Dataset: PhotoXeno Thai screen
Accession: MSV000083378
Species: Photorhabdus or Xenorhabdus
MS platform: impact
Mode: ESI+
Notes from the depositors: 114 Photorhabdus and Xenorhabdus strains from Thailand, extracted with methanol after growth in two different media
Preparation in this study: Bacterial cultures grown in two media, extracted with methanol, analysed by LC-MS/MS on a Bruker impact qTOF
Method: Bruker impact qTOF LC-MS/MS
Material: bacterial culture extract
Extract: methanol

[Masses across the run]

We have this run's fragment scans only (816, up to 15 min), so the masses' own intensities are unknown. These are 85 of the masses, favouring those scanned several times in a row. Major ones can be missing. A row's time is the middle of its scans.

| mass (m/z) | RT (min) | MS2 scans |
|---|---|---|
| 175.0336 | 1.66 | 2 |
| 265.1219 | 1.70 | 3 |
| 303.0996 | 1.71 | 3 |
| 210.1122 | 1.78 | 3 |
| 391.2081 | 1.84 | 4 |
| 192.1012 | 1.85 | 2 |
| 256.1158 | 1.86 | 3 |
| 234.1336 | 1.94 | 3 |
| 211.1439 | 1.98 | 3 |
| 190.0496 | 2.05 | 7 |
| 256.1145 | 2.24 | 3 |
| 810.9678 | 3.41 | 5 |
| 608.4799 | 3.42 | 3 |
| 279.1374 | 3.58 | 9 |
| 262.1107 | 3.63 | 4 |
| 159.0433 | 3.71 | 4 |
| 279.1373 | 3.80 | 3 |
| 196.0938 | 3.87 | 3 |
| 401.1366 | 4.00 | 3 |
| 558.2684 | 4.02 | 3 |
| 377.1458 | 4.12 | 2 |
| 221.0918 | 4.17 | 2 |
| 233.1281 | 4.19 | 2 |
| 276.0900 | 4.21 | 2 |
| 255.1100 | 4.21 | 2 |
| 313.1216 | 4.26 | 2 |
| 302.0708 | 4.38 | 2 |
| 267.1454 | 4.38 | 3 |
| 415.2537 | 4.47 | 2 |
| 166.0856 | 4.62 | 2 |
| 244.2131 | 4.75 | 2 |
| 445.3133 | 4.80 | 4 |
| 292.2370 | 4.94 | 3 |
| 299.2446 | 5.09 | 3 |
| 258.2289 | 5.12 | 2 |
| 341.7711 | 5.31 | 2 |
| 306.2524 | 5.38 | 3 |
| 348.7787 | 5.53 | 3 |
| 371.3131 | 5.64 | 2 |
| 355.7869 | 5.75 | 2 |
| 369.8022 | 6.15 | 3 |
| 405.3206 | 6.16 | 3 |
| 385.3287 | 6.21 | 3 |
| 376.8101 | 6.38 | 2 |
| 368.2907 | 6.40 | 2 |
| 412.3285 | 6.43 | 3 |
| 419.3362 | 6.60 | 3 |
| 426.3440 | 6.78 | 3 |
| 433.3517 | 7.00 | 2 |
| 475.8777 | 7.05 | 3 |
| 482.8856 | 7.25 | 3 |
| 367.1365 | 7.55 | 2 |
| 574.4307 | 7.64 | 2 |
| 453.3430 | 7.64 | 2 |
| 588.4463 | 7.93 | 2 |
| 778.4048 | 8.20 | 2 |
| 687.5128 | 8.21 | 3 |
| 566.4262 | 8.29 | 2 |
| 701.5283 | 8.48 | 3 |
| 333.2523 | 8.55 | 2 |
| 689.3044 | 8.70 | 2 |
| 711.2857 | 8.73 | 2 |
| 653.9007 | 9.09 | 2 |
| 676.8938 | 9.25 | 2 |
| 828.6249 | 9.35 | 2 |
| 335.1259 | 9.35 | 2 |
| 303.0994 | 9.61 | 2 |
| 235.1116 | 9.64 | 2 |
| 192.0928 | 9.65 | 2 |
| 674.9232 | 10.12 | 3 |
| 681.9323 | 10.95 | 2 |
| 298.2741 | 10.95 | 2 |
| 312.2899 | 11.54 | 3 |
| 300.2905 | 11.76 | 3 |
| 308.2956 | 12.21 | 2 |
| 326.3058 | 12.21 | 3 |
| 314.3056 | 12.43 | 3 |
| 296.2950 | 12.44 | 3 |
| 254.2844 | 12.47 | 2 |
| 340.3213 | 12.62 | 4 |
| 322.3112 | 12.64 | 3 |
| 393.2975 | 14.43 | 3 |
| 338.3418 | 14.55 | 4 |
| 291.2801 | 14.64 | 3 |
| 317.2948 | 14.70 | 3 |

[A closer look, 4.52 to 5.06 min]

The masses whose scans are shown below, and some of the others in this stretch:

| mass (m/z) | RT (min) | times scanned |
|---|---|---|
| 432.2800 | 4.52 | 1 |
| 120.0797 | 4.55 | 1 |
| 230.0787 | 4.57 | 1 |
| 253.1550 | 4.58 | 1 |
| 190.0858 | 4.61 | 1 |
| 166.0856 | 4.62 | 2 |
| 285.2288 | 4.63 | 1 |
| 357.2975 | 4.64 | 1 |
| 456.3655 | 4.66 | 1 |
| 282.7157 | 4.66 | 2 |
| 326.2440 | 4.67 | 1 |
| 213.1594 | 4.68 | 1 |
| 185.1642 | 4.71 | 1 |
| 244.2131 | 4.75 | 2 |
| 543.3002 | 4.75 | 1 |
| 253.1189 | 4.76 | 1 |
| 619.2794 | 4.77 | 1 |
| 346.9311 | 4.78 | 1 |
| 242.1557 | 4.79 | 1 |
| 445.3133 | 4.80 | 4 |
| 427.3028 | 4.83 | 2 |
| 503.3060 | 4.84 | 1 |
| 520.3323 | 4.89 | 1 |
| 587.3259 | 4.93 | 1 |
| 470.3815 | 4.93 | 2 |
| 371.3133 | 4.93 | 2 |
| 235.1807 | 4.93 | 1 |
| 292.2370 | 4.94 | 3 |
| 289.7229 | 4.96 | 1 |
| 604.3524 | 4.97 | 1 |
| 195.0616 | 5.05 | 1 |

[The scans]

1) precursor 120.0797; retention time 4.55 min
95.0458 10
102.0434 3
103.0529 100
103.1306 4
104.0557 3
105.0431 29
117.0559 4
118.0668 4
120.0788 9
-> The ion is C8H10N+. A better scan would help confirm this. Confidence 0.98.
Annotated peaks:
  103.0529 = C8H7+ loss of NH3
  120.0788 = precursor

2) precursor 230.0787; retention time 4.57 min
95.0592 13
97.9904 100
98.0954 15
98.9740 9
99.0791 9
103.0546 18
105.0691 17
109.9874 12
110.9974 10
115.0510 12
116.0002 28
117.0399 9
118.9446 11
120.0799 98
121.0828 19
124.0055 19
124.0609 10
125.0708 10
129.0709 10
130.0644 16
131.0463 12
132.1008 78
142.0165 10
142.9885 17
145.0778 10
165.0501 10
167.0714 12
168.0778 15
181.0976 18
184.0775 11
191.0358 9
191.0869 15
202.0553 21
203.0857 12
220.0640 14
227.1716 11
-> Precursor loses H3PO4 to 132.1008.

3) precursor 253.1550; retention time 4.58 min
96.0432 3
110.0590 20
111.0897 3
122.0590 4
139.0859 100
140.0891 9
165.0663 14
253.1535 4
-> Tentative formulas, best first: C13H21N2O3+, score 0.20.

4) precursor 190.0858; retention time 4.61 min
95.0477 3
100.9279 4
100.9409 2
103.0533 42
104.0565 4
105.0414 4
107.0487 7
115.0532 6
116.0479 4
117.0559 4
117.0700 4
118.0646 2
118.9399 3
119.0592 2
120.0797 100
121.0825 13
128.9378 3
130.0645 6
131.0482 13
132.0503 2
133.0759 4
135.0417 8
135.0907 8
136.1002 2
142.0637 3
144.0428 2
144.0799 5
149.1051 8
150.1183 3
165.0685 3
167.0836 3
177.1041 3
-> Ion C11H12NO2+, likely [M+H]+ of C11H11NO2; structure open. Confidence 0.97.
Annotated peaks:
  103.0533 = C8H7+ loss of C3H5NO2
  107.0487 = C7H7O+ loss of C4H5NO
  115.0532 = C9H7+ loss of C2H5NO2
  116.0479 = C8H6N+ loss of C3H6O2
  120.0797 = C8H10N+ loss of C3H2O2
  130.0645 = C9H8N+ loss of C2H4O2
  131.0482 = C9H7O+ loss of C2H5NO
  135.0417 = C8H7O2+ loss of C3H5N
  144.0799 = C10H10N+ loss of CH2O2

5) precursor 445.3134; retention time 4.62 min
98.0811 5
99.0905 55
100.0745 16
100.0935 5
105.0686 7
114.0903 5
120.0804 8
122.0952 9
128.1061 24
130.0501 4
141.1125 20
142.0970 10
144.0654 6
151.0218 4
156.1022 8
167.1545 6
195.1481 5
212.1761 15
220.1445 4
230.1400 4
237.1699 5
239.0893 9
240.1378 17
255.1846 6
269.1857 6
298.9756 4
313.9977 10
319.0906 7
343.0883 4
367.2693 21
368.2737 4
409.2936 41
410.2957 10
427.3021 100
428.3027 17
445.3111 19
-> Ion formula probably C20H41N6O5+. This ion alone may not settle the call. Confidence 0.77.
Annotated peaks:
  99.0905 = C5H11N2+
  100.0745 = C5H10NO+
  105.0686 = C8H9+
  114.0903 = C6H12NO+
  120.0804 = C8H10N+
  122.0952 = C8H12N+
  128.1061 = C7H14NO+
  141.1125 = C6H13N4+
  142.0970 = C6H12N3O+
  144.0654 = C6H10NO3+
  156.1022 = C8H14NO2+
  167.1545 = C10H19N2+
  195.1481 = C11H19N2O+
  240.1378 = C16H18NO+
  255.1846 = C17H23N2+
  367.2693 = C19H35N4O3+ loss of CH6N2O2
  409.2936 = C20H37N6O3+ loss of 2 H2O
  427.3021 = C20H39N6O4+ loss of H2O
  445.3111 = precursor

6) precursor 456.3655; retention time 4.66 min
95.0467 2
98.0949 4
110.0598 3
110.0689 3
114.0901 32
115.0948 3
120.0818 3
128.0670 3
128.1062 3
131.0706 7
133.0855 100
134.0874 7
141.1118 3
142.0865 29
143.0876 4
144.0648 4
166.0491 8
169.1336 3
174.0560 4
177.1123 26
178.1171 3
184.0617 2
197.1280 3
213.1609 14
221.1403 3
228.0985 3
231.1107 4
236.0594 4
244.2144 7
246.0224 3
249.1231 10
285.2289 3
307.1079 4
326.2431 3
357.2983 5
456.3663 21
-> Tentative formulas, best first: C26H50NO5+, score 0.72. Under C26H50NO5+: fragment formulas: 357.2983 C21H41O4+, 213.1609 C16H21+, 166.0491 C8H8NO3+, 142.0865 C7H12NO2+, 131.0706 C6H11O3+, 114.0901 C6H12NO+.

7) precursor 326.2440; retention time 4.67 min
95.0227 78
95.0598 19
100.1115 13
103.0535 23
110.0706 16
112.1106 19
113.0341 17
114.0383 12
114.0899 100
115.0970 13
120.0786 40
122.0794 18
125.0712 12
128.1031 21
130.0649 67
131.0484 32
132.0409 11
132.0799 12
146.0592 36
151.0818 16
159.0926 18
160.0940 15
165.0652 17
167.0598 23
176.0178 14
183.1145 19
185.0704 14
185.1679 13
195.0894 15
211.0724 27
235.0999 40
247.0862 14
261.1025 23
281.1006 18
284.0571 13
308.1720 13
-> Low-mass fragments fit 122.0794 C4H12NO3+, 112.1106 C7H14N+, 100.1115 C6H14N+.

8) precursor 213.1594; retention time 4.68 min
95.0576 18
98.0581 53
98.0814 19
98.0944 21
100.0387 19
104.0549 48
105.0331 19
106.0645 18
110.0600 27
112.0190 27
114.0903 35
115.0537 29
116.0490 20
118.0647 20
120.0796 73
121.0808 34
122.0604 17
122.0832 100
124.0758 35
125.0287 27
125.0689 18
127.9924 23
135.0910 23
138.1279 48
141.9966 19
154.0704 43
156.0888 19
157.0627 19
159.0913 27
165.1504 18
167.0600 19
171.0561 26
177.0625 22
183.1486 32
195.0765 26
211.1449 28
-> Precursor loses CH2O to 183.1486, C2H5NO2 to 138.1279. Low-mass fragments fit 138.1279 C9H16N+, 98.0944 C6H12N+. Tentative formulas, best first: C11H21N2O2+, score 0.21.

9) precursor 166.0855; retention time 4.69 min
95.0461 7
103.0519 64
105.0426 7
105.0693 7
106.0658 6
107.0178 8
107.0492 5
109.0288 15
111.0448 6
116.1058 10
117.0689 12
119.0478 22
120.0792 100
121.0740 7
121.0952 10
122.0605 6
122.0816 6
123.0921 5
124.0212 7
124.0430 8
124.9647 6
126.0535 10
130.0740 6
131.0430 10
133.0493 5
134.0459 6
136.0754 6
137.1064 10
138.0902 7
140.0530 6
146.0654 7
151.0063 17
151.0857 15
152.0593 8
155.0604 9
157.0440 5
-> Ion C9H12NO2+, likely [M+H]+ of C9H11NO2; structure open. Confidence 0.90.
Ranked candidates for C9H11NO2 [M+H]+:
  Phenylalanine, NC(Cc1ccccc1)C(=O)O (0.07)
  Atrolactamide, CC(O)(C(N)=O)c1ccccc1 (0.04)
  6-(hydroxymethyl)-1,3,6,7-tetrahydroindol-2-one, O=C1CC2=C(CC(CO)C=C2)N1 (0.03)
  other (0.86)
Annotated peaks:
  103.0519 = C8H7+ loss of CH5NO2
  105.0693 = C8H9+ loss of CH3NO2
  106.0658 = C7H8N+ loss of C2H4O2
  107.0492 = C7H7O+ loss of C2H5NO
  109.0288 = C6H5O2+ loss of C3H7N
  111.0448 = C6H7O2+ loss of C3H5N
  119.0478 = C8H7O+ loss of CH5NO
  120.0792 = C8H10N+ loss of CH2O2
  122.0605 = C7H8NO+ loss of C2H4O
  126.0535 = C6H8NO2+ loss of C3H4
  136.0754 = C8H10NO+ loss of CH2O
  138.0902 = C8H12NO+ loss of CO

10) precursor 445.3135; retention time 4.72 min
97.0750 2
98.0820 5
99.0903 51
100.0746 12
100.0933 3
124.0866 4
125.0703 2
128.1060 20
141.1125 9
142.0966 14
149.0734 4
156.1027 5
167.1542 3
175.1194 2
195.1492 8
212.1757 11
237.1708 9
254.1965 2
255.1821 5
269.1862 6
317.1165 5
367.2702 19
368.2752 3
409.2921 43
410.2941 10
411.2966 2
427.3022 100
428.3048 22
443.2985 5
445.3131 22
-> Ion formula probably C20H41N6O5+. This ion alone may not settle the call. Confidence 0.89.
Annotated peaks:
  99.0903 = C5H11N2+
  100.0746 = C5H10NO+
  128.1060 = C7H14NO+
  141.1125 = C6H13N4+
  142.0966 = C6H12N3O+
  156.1027 = C8H14NO2+
  195.1492 = C11H19N2O+
  212.1757 = C11H22N3O+
  367.2702 = C19H35N4O3+ loss of CH6N2O2
  409.2921 = C20H37N6O3+ loss of 2 H2O
  427.3022 = C20H39N6O4+ loss of H2O
  445.3131 = precursor

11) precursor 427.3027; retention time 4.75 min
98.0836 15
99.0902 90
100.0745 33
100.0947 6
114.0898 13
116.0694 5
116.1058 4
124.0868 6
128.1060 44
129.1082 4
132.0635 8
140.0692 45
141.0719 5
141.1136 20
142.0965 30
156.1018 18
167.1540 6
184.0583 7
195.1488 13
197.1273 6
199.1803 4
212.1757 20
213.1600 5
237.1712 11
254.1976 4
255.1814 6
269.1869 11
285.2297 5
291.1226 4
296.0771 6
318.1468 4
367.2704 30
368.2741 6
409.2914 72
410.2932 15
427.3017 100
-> [M+H]+ of C20H38N6O4; probably leupeptin, CC(=O)NC(CC(C)C)C(=O)NC(CC(C)C)C(=O)NC(C=O)CCCNC(=N)N or a near isomer. Confidence 0.77. Class: Carboxylic acids and derivatives.
Ranked candidates for C20H38N6O4 [M+H]+:
  leupeptin, CC(=O)NC(CC(C)C)C(=O)NC(CC(C)C)C(=O)NC(C=O)CCCNC(=N)N (0.23)
  Acetyl-leucyl-isoleucyl-argininal, CCC(C)C(NC(=O)C(CC(C)C)NC(C)=O)C(=O)NC(C=O)CCCNC(=N)N (0.03)
  other (0.74)
Annotated peaks:
  99.0902 = C5H11N2+
  100.0745 = C5H10NO+
  114.0898 = C6H12NO+
  116.0694 = C5H10NO2+
  116.1058 = C6H14NO+
  124.0868 = C6H10N3+
  128.1060 = C7H14NO+
  140.0692 = C7H10NO2+
  141.1136 = C6H13N4+
  142.0965 = C6H12N3O+
  156.1018 = C8H14NO2+
  167.1540 = C10H19N2+
  184.0583 = C8H10NO4+
  195.1488 = C11H19N2O+
  197.1273 = C10H17N2O2+
  199.1803 = C11H23N2O+
  212.1757 = C11H22N3O+
  213.1600 = C11H21N2O2+
  237.1712 = C12H21N4O+
  254.1976 = C12H24N5O+
  367.2704 = C19H35N4O3+ loss of CH4N2O
  409.2914 = C20H37N6O3+ loss of H2O
  427.3017 = precursor

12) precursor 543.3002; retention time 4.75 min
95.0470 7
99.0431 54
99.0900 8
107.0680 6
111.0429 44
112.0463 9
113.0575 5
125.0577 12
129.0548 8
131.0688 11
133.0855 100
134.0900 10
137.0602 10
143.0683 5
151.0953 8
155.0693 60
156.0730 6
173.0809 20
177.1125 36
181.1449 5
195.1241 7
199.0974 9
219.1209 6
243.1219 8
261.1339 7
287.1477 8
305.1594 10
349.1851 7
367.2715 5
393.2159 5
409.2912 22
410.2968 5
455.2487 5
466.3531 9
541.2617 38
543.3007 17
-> Ion C24H47O13+, likely [M+H]+ of C24H46O13; structure open. Confidence 0.91.
Ranked candidates for C24H46O13 [M+H]+:
  O=C(CCCCC(=O)OCCOCCOCCOCCOCCO)OCCOCCOCCOCCO (in silico) (0.15)
  O=C(O)CCCCC(=O)OCCOCCOCCOCCOCCOCCOCCOCCOCCO (0.07)
  other (0.78)
Annotated peaks:
  95.0470 = C6H7O+
  99.0431 = C5H7O2+
  107.0680 = C4H11O3+
  111.0429 = C6H7O2+
  113.0575 = C6H9O2+
  125.0577 = C7H9O2+
  129.0548 = C6H9O3+
  131.0688 = C6H11O3+
  133.0855 = C6H13O3+
  137.0602 = C8H9O2+
  143.0683 = C7H11O3+
  151.0953 = C6H15O4+
  155.0693 = C8H11O3+
  173.0809 = C8H13O4+
  177.1125 = C8H17O4+
  199.0974 = C10H15O4+
  219.1209 = C10H19O5+
  243.1219 = C12H19O5+
  261.1339 = C12H21O6+
  287.1477 = C14H23O6+
  305.1594 = C14H25O7+
  349.1851 = C16H29O8+
  455.2487 = C20H39O11+ loss of C4H8O2
  543.3007 = precursor

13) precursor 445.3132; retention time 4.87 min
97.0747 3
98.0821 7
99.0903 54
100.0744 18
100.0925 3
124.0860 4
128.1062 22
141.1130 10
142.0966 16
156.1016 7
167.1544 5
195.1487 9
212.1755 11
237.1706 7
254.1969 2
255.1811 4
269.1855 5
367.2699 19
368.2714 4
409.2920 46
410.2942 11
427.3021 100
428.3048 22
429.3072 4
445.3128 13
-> Ion formula probably C20H41N6O5+. This ion alone may not settle the call. Confidence 0.87.
Annotated peaks:
  99.0903 = C5H11N2+
  100.0744 = C5H10NO+
  128.1062 = C7H14NO+
  141.1130 = C6H13N4+
  142.0966 = C6H12N3O+
  156.1016 = C8H14NO2+
  167.1544 = C10H19N2+
  195.1487 = C11H19N2O+
  212.1755 = C11H22N3O+
  367.2699 = C19H35N4O3+ loss of CH6N2O2
  409.2920 = C20H37N6O3+ loss of 2 H2O
  427.3021 = C20H39N6O4+ loss of H2O
  445.3128 = precursor

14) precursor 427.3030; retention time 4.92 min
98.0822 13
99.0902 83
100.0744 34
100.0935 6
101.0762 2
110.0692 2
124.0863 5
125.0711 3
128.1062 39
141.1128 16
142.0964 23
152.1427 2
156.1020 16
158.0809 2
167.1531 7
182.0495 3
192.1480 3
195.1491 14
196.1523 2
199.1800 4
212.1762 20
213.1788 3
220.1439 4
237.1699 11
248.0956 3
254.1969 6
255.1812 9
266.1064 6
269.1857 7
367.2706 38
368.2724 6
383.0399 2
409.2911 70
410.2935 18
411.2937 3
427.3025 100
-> [M+H]+ of C20H38N6O4; probably leupeptin, CC(=O)NC(CC(C)C)C(=O)NC(CC(C)C)C(=O)NC(C=O)CCCNC(=N)N or a near isomer. Confidence 0.79. Class: Carboxylic acids and derivatives.
Ranked candidates for C20H38N6O4 [M+H]+:
  leupeptin, CC(=O)NC(CC(C)C)C(=O)NC(CC(C)C)C(=O)NC(C=O)CCCNC(=N)N (0.24)
  Acetyl-leucyl-isoleucyl-argininal, CCC(C)C(NC(=O)C(CC(C)C)NC(C)=O)C(=O)NC(C=O)CCCNC(=N)N (0.03)
  other (0.73)
Annotated peaks:
  99.0902 = C5H11N2+
  100.0744 = C5H10NO+
  124.0863 = C6H10N3+
  128.1062 = C7H14NO+
  141.1128 = C6H13N4+
  142.0964 = C6H12N3O+
  156.1020 = C8H14NO2+
  167.1531 = C10H19N2+
  195.1491 = C11H19N2O+
  199.1800 = C11H23N2O+
  220.1439 = C12H18N3O+
  237.1699 = C12H21N4O+
  254.1969 = C12H24N5O+
  367.2706 = C19H35N4O3+ loss of CH4N2O
  409.2911 = C20H37N6O3+ loss of H2O
  427.3025 = precursor

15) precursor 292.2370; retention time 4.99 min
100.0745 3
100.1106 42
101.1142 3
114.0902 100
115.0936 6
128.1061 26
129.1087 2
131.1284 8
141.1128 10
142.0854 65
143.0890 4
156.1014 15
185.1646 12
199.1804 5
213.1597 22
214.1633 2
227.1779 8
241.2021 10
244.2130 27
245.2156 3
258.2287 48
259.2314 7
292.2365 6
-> Low-mass fragments fit 131.1284 C5H15N4+, 100.1106 C6H14N+.

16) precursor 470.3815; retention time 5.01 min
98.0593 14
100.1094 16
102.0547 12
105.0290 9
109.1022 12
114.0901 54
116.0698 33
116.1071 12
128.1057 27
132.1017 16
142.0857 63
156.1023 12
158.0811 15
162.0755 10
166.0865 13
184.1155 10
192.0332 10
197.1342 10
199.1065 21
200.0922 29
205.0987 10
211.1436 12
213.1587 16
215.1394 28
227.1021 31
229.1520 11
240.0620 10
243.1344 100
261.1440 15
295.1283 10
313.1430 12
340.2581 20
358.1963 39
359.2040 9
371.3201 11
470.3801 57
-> Low-mass fragments fit 116.0698 C5H10NO2+, 109.1022 C8H13+, 102.0547 C4H8NO2+.

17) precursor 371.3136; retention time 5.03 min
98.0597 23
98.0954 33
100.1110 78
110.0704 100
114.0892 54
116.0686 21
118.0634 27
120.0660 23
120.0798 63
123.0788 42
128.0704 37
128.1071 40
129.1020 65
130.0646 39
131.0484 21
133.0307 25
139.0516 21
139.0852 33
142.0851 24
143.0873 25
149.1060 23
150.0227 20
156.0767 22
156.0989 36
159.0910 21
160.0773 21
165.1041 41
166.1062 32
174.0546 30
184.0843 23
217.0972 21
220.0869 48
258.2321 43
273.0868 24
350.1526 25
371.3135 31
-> Low-mass fragments fit 116.0686 C5H10NO2+, 100.1110 C6H14N+, 98.0954 C6H12N+.

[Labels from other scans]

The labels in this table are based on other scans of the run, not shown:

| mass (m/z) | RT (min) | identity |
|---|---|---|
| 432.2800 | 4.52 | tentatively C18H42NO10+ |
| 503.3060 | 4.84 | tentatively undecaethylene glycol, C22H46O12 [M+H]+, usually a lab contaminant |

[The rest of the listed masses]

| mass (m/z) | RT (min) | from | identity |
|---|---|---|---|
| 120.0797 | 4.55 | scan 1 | probably C8H10N+ |
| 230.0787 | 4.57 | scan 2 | unassigned |
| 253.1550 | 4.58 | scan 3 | unassigned |
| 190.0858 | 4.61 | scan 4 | probably C11H11NO2 [M+H]+ |
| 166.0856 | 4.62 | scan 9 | probably C9H11NO2 [M+H]+ |
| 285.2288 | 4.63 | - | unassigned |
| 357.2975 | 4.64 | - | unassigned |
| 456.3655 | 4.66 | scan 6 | unassigned |
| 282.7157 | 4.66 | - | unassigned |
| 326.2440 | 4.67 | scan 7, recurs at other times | unassigned (perhaps background, or a peak's tail) |
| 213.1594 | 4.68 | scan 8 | unassigned |
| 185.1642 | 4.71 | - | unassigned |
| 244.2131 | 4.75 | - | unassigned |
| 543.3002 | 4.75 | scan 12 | probably C24H46O13 [M+H]+ |
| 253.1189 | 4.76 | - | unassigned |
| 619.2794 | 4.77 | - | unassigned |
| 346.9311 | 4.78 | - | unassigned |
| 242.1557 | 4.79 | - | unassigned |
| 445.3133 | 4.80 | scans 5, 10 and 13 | tentatively C20H41N6O5+ |
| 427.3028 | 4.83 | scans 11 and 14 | likely leupeptin or an isomer, C20H38N6O4 [M+H]+ |
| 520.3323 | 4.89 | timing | probably [M+NH4]+ of the molecule that gives 503.3060 (tentatively undecaethylene glycol), usually a lab contaminant |
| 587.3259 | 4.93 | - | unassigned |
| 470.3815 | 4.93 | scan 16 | unassigned |
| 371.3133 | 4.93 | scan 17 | unassigned |
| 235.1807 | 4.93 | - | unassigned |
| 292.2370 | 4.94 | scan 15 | unassigned |
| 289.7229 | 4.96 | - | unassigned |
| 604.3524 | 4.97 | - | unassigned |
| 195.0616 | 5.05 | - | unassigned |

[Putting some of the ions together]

- At 4.84 min, 2 masses probably come from one molecule, tentatively undecaethylene glycol (C22H46O12), usually a lab contaminant: 503.3060 [M+H]+ and 520.3323 [M+NH4]+.